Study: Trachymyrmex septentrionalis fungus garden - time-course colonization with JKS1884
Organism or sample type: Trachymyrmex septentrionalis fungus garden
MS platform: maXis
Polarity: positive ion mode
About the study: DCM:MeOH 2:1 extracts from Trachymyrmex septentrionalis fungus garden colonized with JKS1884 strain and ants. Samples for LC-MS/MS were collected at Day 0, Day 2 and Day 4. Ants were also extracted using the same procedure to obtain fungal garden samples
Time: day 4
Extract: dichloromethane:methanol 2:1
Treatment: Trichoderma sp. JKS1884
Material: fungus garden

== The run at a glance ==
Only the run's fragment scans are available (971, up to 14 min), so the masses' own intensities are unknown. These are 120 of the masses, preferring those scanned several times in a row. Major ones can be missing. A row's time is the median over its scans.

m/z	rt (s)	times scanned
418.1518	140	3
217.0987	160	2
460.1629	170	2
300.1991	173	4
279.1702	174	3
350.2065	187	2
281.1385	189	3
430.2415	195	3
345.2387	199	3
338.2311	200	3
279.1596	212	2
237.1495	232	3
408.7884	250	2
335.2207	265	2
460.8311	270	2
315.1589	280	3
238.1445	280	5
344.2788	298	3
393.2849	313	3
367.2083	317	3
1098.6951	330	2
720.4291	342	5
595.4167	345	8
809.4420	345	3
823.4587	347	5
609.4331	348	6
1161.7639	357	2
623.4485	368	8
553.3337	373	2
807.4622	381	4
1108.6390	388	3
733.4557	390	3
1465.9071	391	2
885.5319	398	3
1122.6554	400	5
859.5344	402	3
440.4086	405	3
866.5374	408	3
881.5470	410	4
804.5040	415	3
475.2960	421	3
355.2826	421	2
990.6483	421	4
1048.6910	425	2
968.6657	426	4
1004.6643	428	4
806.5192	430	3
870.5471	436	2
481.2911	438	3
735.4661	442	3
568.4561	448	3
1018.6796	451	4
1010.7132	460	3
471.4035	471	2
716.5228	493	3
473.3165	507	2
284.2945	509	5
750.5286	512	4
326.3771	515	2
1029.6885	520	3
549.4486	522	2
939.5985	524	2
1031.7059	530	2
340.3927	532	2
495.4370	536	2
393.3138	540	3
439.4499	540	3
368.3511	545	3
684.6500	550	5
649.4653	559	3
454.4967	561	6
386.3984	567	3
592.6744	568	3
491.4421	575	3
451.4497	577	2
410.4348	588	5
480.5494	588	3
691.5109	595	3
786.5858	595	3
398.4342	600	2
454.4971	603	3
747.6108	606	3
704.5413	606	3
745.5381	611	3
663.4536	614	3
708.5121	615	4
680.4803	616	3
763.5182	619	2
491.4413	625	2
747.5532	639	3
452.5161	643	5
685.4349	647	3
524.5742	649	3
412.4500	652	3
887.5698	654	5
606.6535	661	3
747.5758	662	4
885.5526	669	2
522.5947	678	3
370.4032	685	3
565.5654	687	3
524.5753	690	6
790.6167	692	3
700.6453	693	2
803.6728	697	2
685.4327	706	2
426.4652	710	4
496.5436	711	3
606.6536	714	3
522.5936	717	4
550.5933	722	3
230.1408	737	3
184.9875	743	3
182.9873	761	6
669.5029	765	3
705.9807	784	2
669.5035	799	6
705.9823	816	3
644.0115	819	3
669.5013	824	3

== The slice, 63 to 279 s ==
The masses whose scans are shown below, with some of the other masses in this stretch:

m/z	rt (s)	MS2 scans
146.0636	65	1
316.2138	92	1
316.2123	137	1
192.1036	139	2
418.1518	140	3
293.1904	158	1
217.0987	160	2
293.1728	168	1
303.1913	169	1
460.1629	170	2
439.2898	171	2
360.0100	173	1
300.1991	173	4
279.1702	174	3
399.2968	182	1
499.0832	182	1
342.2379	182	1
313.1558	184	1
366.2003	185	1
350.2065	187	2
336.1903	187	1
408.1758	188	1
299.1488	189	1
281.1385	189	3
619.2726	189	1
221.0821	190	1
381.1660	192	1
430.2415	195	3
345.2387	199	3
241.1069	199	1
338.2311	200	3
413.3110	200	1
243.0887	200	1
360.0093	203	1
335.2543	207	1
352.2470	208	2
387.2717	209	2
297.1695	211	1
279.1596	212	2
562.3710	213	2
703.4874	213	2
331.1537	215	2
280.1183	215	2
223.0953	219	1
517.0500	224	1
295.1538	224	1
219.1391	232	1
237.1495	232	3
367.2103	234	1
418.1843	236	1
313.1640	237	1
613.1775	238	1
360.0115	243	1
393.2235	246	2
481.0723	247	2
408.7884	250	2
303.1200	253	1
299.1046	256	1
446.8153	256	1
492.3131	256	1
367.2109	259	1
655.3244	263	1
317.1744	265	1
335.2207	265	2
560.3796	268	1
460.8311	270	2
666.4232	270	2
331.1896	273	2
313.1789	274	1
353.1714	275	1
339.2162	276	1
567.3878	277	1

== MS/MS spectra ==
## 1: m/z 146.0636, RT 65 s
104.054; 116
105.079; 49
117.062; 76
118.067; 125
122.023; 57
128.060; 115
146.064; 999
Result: Best ion formula, uncertain: C6H12NOS+.

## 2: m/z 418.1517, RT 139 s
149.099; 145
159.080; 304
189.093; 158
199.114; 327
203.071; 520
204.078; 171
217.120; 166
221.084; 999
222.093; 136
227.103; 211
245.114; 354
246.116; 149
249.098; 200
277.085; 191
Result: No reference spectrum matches. Formula: undetermined.

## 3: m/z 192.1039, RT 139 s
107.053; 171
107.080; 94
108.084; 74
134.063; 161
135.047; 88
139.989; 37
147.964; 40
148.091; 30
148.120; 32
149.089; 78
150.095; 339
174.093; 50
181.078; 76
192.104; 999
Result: Ion formula C11H14NO2+; adduct and structure open.

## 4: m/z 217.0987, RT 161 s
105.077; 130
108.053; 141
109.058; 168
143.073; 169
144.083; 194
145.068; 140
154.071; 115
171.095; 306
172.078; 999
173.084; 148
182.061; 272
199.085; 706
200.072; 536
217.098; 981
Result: Likely formula C12H12N2O2 ([M+H]+, ion C12H13N2O2+).

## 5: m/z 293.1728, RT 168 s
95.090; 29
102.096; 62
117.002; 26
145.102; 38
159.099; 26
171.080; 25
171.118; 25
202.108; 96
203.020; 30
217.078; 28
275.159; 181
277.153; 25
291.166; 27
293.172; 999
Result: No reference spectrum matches. Formula: undetermined.

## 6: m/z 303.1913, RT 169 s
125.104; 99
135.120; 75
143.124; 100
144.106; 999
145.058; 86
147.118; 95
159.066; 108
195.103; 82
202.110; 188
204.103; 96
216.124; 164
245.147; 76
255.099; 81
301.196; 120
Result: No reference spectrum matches. Formula: undetermined. By mass alone: 147.118 C11H15+.

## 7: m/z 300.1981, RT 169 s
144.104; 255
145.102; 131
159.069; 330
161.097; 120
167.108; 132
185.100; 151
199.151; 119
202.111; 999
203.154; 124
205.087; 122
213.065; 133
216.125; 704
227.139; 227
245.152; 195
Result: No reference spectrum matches. Formula: undetermined. By mass alone: 145.102 C11H13+.

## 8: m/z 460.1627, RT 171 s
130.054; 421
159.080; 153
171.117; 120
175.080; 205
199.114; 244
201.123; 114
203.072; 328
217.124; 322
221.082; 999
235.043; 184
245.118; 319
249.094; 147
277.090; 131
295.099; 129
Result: Best ion formula, uncertain: C20H30NO9S+.
Assigned peaks:
159.080 C11H11O+
171.117 C13H15+
175.080 C8H15O2S+
199.114 C14H15O+
203.072 C12H11O3+
217.124 C14H17O2+
221.082 C12H13O4+
235.043 C12H11O3S+
245.118 C15H17O3+
249.094 C14H17O2S+
277.090 C15H17O3S+ loss of C5H13NO6
295.099 C18H15O4+

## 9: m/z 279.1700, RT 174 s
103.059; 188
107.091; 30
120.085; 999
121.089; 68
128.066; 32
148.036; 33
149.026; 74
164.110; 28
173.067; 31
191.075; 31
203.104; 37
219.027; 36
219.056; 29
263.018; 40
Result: Likely formula C15H22N2O3 ([M+H]+, ion C15H23N2O3+). Much of the strong signal is not assigned to this ion.

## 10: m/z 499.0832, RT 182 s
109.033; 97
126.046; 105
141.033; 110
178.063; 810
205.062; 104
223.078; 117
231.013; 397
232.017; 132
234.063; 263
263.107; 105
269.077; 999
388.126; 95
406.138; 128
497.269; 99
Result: Probably not a sample metabolite as such: calcium adduct ion, CaC16H24N2O12Na+.

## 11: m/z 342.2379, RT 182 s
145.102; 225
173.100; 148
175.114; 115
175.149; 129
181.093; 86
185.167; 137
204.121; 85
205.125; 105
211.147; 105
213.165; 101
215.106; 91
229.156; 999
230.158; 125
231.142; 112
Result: Likely formula C17H31N3O4 ([M+H]+, ion C17H32N3O4+). This scan alone may not settle the call.
Ranked candidates for C17H31N3O4 [M+H]+:
diprotin A, CCC(C)C(N)C(=O)N1CCCC1C(=O)NC(C(=O)O)C(C)CC: 0.17
Ile-Pro-Leu, CCC(C)C(N)C(=O)N1CCCC1C(=O)NC(CC(C)C)C(=O)O: 0.04
Ile-Leu-Pro, CCC(C)C(N)C(=O)NC(CC(C)C)C(=O)N1CCCC1C(=O)O: 0.04
Leu-Leu-Pro, CC(C)CC(N)C(=O)NC(CC(C)C)C(=O)N1CCCC1C(=O)O: 0.03
something else: 0.72
Assigned peaks:
145.102 C11H13+
175.149 C13H19+ loss of C4H13N3O4
185.167 C10H21N2O+ loss of C7H11NO3
213.165 C16H21+
229.156 C11H21N2O3+ loss of C6H11NO

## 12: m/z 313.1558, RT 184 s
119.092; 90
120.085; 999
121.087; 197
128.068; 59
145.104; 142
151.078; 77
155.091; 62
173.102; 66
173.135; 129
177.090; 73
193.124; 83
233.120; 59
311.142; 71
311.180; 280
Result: Best ion formula, uncertain: C18H21N2O3+. Much of the strong signal is not assigned to this ion.

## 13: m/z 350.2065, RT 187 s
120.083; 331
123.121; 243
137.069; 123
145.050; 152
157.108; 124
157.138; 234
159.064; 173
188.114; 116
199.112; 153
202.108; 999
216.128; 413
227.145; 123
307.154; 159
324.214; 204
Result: Likely formula C18H27N3O4 ([M+H]+, ion C18H28N3O4+). This scan alone may not settle the call.
Ranked candidates for C18H27N3O4 [M+H]+:
Ala-Phe-Leu, CC(C)CC(NC(=O)C(Cc1ccccc1)NC(=O)C(C)N)C(=O)O: 0.07
Phe-Ala-Ile, CCC(C)C(NC(=O)C(C)NC(=O)C(N)Cc1ccccc1)C(=O)O: 0.03
Ala-Phe-Ile, CCC(C)C(NC(=O)C(Cc1ccccc1)NC(=O)C(C)N)C(=O)O: 0.03
something else: 0.87
Assigned peaks:
145.050 C6H9O4+
199.112 C14H15O+ loss of C4H13N3O3
202.108 C9H16NO4+ loss of C9H12N2
216.128 C13H16N2O+•
227.145 C16H19O+ loss of C2H9N3O3
307.154 C15H21N3O4+•

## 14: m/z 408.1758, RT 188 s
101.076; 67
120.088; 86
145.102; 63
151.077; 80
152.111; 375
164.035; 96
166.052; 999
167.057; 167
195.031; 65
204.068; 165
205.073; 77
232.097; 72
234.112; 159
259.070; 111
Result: Best ion formula, uncertain: C19H26N3O7+. This scan alone may not settle the call.

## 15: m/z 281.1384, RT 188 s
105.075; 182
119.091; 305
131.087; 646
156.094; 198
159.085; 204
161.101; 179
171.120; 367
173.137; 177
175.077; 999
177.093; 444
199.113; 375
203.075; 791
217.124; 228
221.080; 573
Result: Best ion formula, uncertain: C15H21O5+. This ion alone may not settle the call.

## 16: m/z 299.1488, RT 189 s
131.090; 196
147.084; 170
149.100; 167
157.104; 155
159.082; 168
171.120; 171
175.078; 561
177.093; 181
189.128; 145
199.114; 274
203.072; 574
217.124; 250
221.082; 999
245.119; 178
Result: [M+H]+ of Hydroheptilidic-acid (C15H22O6); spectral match. O=C1OCC2(O)CCC(C(C)C)C(C=C(CO)C(=O)O)C12.
Assigned peaks:
159.082 C11H11O+
189.128 C13H17O+ loss of C2H6O5
199.114 C14H15O+
203.072 C12H11O3+
217.124 C14H17O2+
221.082 C12H13O4+
245.119 C15H17O3+ loss of 3 H2O

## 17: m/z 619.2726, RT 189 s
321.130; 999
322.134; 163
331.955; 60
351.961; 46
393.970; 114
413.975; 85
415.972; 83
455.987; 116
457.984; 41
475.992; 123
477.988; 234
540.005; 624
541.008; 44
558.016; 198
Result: Appears at about the same time as scan 16, and together they fit one molecule, C15H22O6, as [M+H]+ there and [2M+Na]+ here. So this ion is probably C30H44NaO12+.

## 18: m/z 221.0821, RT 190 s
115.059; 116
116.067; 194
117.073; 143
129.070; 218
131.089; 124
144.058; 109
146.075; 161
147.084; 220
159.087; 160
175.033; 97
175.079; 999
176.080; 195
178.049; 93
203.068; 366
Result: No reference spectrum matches. Formula: undetermined. Losses from the precursor: CH2O2 to 175.079, C2H2O3 to 147.084. By mass alone: 129.070 C10H9+.

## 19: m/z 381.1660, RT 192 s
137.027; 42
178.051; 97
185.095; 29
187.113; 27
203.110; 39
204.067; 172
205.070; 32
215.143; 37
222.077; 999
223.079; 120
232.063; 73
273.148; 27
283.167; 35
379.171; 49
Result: Likely formula C18H24N2O7 ([M+H]+, ion C18H25N2O7+). Likely class: Carboxylic acids and derivatives.
Assigned peaks:
178.051 C9H8NO3+
204.067 C11H10NO3+ loss of C7H15NO4
222.077 C11H12NO4+ loss of C7H13NO3
232.063 C12H10NO4+ loss of C6H15NO3

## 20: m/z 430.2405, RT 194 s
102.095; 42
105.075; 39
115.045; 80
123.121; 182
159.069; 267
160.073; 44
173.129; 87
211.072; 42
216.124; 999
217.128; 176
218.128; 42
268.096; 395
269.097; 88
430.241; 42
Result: Tentatively COC(=O)CCC(=O)OCCN1C(C)(C)CC(OC(=O)CCC(=O)OC)CC1(C)C (C21H35NO8, [M+H]+).
Ranked candidates for C21H35NO8 [M+H]+:
COC(=O)CCC(=O)OCCN1C(C)(C)CC(OC(=O)CCC(=O)OC)CC1(C)C: 0.64
something else: 0.36
Assigned peaks:
159.069 C10H9NO+•
216.124 C10H18NO4+
268.096 C13H16O6+•
430.241 C21H36NO8+ precursor

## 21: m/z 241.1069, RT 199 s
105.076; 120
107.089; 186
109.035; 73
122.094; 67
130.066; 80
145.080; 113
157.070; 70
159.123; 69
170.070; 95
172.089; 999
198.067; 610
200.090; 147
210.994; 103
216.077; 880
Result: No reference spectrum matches. Formula: undetermined. By mass alone: 130.066 C9H8N+.

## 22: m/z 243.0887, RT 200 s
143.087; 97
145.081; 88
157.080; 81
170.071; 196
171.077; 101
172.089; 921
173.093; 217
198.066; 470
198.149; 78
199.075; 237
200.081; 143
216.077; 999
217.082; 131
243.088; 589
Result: Likely lumichrome, Cc1cc2nc3[nH]c(=O)[nH]c(=O)c3nc2cc1C (C12H10N4O2, [M+H]+). Likely class: Pteridines and derivatives.
Ranked candidates for C12H10N4O2 [M+H]+:
lumichrome, Cc1cc2nc3[nH]c(=O)[nH]c(=O)c3nc2cc1C: 0.85
something else: 0.15
Assigned peaks:
170.071 C10H8N3+ loss of C2H3NO2
172.089 C10H10N3+ loss of C2HNO2
198.066 C11H8N3O+ loss of CH3NO
199.075 C11H9N3O+•
216.077 C11H10N3O2+ loss of HCN
243.088 C12H11N4O2+ precursor

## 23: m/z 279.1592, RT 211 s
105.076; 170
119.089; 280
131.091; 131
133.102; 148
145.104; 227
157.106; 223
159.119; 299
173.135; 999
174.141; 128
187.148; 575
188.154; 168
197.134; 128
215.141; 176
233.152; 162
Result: Ion formula C16H23O4+; adduct and structure open. This scan alone may not settle the call. Much of the strong signal is not assigned to this ion.

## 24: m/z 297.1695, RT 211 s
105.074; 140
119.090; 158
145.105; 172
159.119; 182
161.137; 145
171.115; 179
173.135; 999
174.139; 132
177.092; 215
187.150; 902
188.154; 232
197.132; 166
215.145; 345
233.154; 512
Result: Best ion formula, uncertain: C16H25O5+. This scan alone may not settle the call.

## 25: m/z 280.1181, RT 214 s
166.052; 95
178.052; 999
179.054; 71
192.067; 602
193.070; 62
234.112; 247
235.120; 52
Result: Ion formula C14H18NO5+; adduct and structure open. This scan alone may not settle the call. Much of the strong signal is not assigned to this ion.

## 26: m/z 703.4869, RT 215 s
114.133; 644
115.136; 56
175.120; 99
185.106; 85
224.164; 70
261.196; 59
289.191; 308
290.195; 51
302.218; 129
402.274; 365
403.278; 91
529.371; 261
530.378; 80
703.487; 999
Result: Best ion formula, uncertain: C36H63N8O6+.
Ranked candidates for C36H62N8O6 [M+H]+:
CCC(C)C(C(=O)NC(CCCN=C(N)N)C(=O)O)N(C)C(=O)C(CC(C)C)NC(=O)C(Cc1ccccc1)NC(=O)C(CC(C)C)N(C)C: 0.17
something else: 0.83
Assigned peaks:
175.120 C6H15N4O2+
224.164 C9H18N7+
261.196 C16H25N2O+
402.274 C18H36N5O5+
529.371 C25H49N6O6+ loss of C11H14N2
703.487 C36H63N8O6+ precursor

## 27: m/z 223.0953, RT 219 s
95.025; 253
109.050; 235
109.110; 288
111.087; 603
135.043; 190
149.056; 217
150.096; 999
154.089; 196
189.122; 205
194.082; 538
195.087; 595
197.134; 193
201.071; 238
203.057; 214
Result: Best ion formula, uncertain: C10H16NaO4+. This ion alone may not settle the call. Much of the strong signal is not assigned to this ion.

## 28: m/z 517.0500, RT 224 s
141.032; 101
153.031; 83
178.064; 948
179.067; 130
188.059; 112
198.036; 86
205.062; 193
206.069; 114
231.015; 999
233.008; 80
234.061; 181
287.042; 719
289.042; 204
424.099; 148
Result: Likely formula C20H21ClN2O8S2 ([M+H]+, ion C20H22ClN2O8S2+). Likely class: Phenols.
Ranked candidates for C20H21ClN2O8S2 [M+H]+:
COc1ccc(C2SSC34CC5(O)C(Cl)C=CC(O)C5ON3C(=O)C2NC4=O)c(O)c1OC: 0.41
COc1cc(C2SSC34CC5(O)C(Cl)C=CC(O)C5ON3C(=O)C2NC4=O)cc(O)c1OC: 0.07
COc1cc(OC)c(O)c(C2SSC34CC5(O)C(Cl)C=CC(O)C5ON3C(=O)C2NC4=O)c1: 0.06
something else: 0.46
Assigned peaks:
141.032 C4H10ClO3+
153.031 C6H5N2O3+
178.064 C7H13ClNO2+
188.059 C10H8N2O2+•
205.062 C10H9N2O3+
206.069 C8H16NOS2+
424.099 C18H20N2O8S+•

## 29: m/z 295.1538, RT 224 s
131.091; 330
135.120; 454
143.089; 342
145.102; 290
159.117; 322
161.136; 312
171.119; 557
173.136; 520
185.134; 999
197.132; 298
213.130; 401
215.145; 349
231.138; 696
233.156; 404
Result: Likely formula C16H22O5 ([M+H]+, ion C16H23O5+).

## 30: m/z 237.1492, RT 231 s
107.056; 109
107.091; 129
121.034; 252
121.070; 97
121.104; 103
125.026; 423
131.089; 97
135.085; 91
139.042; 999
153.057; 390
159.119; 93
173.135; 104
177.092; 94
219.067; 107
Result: Best ion formula, uncertain: C14H21O3+. This ion alone may not settle the call. Much of the strong signal is not assigned to this ion.

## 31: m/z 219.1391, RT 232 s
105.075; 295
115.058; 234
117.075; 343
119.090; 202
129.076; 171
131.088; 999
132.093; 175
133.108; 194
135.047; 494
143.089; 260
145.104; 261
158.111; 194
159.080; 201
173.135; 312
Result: Likely formula C14H18O2 ([M+H]+, ion C14H19O2+). Much of the strong signal is not assigned to this ion.

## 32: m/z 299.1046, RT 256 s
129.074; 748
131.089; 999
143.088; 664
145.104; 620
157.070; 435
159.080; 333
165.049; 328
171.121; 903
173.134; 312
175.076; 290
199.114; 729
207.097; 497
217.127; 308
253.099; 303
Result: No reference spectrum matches. Candidate ion formulas, none certain: C13H19N2O4S+, score 0.39. By mass alone: 173.134 C13H17+.

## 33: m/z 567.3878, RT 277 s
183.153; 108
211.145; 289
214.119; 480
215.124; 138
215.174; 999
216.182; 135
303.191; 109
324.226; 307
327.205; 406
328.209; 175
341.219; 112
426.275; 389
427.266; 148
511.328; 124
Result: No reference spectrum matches. Formula: undetermined. Losses from the precursor: C4H8 to 511.328.

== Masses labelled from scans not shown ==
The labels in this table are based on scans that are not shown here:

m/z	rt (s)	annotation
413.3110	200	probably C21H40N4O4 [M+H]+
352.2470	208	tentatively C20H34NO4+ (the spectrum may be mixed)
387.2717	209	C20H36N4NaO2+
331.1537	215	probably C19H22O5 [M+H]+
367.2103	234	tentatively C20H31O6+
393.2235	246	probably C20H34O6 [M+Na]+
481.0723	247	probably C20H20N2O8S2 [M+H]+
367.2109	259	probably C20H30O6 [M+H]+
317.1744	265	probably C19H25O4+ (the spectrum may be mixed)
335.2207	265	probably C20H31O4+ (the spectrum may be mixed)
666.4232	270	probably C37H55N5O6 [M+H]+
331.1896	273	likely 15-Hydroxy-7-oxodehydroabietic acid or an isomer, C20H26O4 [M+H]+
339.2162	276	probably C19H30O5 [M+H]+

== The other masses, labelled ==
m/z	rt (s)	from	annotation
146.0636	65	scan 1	tentatively C6H12NOS+
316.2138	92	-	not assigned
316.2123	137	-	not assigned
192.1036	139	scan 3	probably C11H14NO2+
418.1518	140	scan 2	not assigned
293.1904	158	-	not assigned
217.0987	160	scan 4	probably C12H12N2O2 [M+H]+
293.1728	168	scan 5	not assigned
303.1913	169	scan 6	not assigned
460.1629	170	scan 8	tentatively C20H30NO9S+
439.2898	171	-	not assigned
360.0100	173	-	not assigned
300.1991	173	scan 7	not assigned
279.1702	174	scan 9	probably C15H22N2O3 [M+H]+ (the spectrum may be mixed)
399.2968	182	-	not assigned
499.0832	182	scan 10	probably a calcium adduct ion
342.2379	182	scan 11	probably C17H31N3O4 [M+H]+
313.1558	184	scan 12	tentatively C18H21N2O3+ (the spectrum may be mixed)
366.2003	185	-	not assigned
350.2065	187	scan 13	probably C18H27N3O4 [M+H]+
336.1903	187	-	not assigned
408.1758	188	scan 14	tentatively C19H26N3O7+
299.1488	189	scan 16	putatively Hydroheptilidic-acid, C15H22O6 [M+H]+
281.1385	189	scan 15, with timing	probably [M+H-H2O]+ of the molecule that gives 299.1488 (putatively Hydroheptilidic-acid)
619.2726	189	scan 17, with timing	probably [2M+Na]+ of the molecule that gives 299.1488 (putatively Hydroheptilidic-acid)
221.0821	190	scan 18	not assigned
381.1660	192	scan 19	probably C18H24N2O7 [M+H]+
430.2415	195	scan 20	tentatively COC(=O)CCC(=O)OCCN1C(C)(C)CC(OC(=O)CCC(=O)OC)CC1(C)C, C21H35NO8 [M+H]+, usually a lab contaminant
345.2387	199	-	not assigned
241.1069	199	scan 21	not assigned
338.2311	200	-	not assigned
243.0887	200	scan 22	likely lumichrome, C12H10N4O2 [M+H]+
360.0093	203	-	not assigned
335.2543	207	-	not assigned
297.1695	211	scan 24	tentatively C16H25O5+
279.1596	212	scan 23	probably C16H23O4+ (the spectrum may be mixed)
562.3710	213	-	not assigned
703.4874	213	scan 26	tentatively C36H63N8O6+
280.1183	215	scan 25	probably C14H18NO5+ (the spectrum may be mixed)
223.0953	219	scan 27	tentatively C10H16NaO4+ (the spectrum may be mixed)
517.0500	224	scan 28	probably C20H21ClN2O8S2 [M+H]+
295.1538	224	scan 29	probably C16H22O5 [M+H]+
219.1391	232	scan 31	probably C14H18O2 [M+H]+ (the spectrum may be mixed)
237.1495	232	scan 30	tentatively C14H21O3+ (the spectrum may be mixed)
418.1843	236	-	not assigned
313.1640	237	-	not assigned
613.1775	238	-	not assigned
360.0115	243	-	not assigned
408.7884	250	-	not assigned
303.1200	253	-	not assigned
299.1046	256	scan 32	not assigned
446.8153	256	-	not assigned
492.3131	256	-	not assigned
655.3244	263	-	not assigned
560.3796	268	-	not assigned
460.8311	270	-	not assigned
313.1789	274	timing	probably [M+H-H2O]+ of the molecule that gives 331.1896 (likely 15-Hydroxy-7-oxodehydroabietic acid or an isomer)
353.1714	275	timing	probably [M+Na]+ of the molecule that gives 331.1896 (likely 15-Hydroxy-7-oxodehydroabietic acid or an isomer)
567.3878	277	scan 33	not assigned

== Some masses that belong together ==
- At 189 s, 3 masses probably come from one molecule, putatively Hydroheptilidic-acid (C15H22O6): 299.1488 [M+H]+, 281.1385 [M+H-H2O]+ and 619.2726 [2M+Na]+.
- At 273 s, 3 masses probably come from one molecule, likely 15-Hydroxy-7-oxodehydroabietic acid or an isomer (C20H26O4): 331.1896 [M+H]+, 353.1714 [M+Na]+ and 313.1789 [M+H-H2O]+.